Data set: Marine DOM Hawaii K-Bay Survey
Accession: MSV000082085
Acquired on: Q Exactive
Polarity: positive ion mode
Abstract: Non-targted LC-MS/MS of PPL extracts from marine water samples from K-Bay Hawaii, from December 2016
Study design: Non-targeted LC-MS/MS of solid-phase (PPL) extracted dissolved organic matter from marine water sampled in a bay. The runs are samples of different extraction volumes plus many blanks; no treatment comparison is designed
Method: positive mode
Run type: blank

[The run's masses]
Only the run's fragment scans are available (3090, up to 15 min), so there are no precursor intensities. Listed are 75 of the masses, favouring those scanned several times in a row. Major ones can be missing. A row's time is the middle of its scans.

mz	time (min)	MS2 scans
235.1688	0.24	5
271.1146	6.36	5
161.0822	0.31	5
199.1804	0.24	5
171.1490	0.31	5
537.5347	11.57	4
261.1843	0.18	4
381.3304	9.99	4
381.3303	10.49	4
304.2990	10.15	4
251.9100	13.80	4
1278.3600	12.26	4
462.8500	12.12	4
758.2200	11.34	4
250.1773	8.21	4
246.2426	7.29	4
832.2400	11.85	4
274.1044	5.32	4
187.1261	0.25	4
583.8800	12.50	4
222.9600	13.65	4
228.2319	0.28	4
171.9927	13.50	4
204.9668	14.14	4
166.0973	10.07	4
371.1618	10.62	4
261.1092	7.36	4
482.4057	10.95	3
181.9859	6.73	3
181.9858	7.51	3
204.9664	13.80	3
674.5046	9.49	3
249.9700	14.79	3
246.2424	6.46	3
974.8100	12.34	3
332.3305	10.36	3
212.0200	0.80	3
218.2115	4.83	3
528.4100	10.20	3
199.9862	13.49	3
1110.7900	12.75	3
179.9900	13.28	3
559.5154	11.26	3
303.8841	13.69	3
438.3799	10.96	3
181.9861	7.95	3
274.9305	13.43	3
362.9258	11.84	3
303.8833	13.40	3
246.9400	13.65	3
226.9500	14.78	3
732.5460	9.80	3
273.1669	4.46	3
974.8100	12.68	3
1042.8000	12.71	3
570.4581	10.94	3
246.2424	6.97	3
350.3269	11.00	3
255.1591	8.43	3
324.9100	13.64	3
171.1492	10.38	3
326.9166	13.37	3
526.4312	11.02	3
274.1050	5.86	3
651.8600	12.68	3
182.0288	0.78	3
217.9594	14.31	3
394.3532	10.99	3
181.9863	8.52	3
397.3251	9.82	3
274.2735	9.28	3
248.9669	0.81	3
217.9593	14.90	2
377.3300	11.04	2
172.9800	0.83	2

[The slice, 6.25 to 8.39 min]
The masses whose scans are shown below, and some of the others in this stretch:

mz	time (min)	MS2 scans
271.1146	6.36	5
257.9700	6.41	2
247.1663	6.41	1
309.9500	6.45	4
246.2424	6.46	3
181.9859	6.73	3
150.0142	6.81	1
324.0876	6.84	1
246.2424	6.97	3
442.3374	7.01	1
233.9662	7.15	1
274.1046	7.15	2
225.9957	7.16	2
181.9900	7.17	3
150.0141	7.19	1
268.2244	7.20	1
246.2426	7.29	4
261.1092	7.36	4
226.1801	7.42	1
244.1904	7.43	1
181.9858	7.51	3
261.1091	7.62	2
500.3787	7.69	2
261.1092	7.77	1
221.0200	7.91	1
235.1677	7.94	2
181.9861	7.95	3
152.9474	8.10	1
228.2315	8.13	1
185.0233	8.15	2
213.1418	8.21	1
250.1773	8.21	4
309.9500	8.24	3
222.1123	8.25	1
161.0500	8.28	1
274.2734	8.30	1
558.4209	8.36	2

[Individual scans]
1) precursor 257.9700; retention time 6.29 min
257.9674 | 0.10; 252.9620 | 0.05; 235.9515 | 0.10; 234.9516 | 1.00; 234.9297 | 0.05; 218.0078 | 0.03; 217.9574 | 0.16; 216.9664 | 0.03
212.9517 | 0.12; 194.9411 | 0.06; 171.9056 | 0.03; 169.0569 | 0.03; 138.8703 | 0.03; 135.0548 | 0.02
Reads as inorganic or metal-containing ion. Estimated probability 0.80.

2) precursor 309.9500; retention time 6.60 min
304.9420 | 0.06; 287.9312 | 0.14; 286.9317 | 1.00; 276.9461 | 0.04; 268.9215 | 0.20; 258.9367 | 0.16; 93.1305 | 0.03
Reads as inorganic or metal-containing ion. Estimated probability 0.80.

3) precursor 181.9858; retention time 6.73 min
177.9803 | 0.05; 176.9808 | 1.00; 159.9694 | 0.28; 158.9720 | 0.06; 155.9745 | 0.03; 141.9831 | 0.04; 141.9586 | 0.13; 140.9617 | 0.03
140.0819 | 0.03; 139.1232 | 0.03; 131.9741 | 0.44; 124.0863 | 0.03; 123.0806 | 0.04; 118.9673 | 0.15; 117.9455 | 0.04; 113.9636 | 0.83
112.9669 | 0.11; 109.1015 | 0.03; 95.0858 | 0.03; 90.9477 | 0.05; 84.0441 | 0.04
Reads as inorganic or metal-containing ion. Estimated probability 0.80.

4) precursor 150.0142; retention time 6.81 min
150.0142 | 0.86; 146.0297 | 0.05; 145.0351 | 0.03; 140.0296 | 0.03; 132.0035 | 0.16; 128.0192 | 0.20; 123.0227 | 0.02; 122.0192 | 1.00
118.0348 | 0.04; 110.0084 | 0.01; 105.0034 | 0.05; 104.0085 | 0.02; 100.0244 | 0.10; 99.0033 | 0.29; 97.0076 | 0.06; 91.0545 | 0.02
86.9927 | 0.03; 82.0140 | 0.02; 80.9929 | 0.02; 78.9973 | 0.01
Mass differences fit H2O to 132.0035, CO to 122.0192.

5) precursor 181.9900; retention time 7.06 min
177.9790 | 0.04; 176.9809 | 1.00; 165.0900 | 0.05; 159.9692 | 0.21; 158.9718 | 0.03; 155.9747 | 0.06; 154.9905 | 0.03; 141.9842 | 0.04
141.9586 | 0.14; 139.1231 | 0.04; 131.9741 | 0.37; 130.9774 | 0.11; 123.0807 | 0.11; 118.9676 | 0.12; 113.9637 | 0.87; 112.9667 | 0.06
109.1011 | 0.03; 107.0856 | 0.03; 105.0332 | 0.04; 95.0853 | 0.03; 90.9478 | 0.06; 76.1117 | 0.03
Reads as inorganic or metal-containing ion. Estimated probability 0.80.

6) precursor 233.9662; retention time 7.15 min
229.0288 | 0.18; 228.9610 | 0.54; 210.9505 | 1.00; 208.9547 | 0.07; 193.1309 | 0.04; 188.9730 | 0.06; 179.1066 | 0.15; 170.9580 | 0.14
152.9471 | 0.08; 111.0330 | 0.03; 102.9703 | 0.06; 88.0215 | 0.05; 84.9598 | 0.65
Reads as inorganic or metal-containing ion. Estimated probability 0.80.

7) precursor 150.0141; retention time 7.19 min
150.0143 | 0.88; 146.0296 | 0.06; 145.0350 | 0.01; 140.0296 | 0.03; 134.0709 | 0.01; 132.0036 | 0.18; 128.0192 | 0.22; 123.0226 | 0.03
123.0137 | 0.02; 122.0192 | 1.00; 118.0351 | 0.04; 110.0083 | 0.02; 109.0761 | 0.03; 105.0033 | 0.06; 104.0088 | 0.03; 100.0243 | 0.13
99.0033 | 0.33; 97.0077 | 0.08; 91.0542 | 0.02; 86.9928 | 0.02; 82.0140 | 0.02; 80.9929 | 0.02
Mass differences fit H2O to 132.0036, CO to 122.0192.

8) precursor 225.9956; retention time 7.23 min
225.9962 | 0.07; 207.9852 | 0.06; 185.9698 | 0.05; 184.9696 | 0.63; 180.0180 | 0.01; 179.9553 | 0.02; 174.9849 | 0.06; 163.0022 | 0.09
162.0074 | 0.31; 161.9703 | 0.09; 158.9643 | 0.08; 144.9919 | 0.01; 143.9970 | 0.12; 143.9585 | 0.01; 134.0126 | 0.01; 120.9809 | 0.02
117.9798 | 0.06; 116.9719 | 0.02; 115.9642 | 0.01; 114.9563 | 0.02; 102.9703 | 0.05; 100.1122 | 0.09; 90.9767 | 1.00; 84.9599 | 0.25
Reads as inorganic or metal-containing ion. Estimated probability 0.80.

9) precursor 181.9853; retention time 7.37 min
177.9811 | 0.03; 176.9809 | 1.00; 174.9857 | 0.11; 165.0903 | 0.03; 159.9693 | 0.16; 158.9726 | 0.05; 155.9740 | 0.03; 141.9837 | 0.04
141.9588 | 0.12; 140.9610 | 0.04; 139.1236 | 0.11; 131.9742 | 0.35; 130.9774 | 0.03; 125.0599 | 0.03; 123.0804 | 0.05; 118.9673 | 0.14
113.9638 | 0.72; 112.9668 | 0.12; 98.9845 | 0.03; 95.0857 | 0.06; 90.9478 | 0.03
Reads as inorganic or metal-containing ion. Estimated probability 0.80.

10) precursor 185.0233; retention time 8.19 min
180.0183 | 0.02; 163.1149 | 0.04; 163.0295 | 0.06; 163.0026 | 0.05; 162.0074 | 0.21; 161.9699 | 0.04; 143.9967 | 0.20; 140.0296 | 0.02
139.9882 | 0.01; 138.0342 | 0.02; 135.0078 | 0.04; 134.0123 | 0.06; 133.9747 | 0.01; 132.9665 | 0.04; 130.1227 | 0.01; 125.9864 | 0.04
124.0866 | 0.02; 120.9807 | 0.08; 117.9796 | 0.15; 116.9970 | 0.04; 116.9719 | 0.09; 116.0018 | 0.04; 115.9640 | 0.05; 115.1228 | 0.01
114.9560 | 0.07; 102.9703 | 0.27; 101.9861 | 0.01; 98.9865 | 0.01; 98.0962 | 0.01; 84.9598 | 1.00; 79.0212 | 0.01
Probably not a sample metabolite as such: calcium adduct ion, CaC5H9N2O3+. Estimated probability 0.93.

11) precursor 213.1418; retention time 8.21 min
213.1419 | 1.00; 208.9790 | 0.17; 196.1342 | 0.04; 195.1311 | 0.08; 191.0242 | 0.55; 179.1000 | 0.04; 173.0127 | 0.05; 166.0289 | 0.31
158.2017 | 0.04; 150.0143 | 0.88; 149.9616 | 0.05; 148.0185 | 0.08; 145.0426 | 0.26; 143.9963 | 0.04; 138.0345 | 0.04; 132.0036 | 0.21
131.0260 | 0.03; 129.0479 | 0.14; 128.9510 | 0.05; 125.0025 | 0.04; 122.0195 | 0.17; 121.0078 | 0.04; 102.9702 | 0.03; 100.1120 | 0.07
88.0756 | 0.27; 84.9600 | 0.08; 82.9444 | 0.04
No annotation.

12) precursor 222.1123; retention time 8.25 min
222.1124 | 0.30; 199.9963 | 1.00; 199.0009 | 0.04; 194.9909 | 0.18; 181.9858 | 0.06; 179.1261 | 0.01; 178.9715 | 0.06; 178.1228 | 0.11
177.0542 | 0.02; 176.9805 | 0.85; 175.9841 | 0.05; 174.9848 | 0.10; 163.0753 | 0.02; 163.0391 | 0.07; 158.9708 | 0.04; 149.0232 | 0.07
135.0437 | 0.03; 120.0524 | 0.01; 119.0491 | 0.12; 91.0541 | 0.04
Ion formula probably C12H16NO3+. A better scan would help confirm this. Some main peaks are unassigned, so the spectrum may be mixed.

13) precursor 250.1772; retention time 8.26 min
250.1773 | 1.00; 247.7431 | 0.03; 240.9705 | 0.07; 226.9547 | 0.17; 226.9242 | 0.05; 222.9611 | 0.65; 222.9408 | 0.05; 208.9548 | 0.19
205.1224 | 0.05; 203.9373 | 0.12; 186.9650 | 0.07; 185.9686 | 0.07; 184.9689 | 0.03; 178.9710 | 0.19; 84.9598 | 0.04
Composition C13H25NNaO2+; not identified further. This ion alone may not settle the call. Some main peaks are unassigned, so the spectrum may be mixed.

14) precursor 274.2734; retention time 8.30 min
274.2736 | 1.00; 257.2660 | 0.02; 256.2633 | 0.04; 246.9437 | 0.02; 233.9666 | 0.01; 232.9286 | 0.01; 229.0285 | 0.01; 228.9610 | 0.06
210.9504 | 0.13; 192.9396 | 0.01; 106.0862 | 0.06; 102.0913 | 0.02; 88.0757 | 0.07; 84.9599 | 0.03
Composition C16H36NO2+; not identified further.

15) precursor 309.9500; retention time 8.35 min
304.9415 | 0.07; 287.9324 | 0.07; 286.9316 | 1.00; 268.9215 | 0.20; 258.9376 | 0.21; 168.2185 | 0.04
Reads as inorganic or metal-containing ion. Estimated probability 0.80.

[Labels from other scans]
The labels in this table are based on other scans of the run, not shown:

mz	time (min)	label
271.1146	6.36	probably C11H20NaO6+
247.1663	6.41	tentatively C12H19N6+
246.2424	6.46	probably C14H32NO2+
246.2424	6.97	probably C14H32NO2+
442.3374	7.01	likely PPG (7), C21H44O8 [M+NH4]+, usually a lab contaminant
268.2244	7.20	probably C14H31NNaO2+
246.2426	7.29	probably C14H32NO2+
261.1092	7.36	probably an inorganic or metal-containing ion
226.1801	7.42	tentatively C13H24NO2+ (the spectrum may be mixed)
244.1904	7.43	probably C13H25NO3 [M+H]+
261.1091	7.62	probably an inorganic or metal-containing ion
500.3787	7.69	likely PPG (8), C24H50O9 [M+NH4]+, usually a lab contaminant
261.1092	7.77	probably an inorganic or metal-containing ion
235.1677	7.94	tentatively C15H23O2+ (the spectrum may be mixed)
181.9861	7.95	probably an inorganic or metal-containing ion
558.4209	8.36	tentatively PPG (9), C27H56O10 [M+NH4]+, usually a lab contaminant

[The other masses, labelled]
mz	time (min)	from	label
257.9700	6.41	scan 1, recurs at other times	probably an inorganic or metal-containing ion (perhaps background, or a peak's tail)
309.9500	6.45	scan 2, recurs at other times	probably an inorganic or metal-containing ion (perhaps background, or a peak's tail)
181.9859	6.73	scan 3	probably an inorganic or metal-containing ion
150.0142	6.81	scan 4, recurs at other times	unknown (perhaps background, or a peak's tail)
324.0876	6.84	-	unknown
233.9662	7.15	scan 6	probably an inorganic or metal-containing ion
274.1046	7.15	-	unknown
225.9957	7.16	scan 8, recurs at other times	probably an inorganic or metal-containing ion (perhaps background, or a peak's tail)
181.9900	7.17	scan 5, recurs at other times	probably an inorganic or metal-containing ion (perhaps background, or a peak's tail)
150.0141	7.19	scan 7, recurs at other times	unknown (perhaps background, or a peak's tail)
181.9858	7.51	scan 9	probably an inorganic or metal-containing ion
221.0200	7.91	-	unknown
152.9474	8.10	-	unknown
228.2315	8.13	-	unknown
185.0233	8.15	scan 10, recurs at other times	probably a calcium adduct ion (perhaps background, or a peak's tail)
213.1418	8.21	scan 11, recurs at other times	unknown (perhaps background, or a peak's tail)
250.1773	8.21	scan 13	probably C13H25NNaO2+ (the spectrum may be mixed)
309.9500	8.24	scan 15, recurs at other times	probably an inorganic or metal-containing ion (perhaps background, or a peak's tail)
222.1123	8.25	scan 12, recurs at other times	tentatively C12H16NO3+ (the spectrum may be mixed) (perhaps background, or a peak's tail)
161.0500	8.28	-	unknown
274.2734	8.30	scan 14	probably C16H36NO2+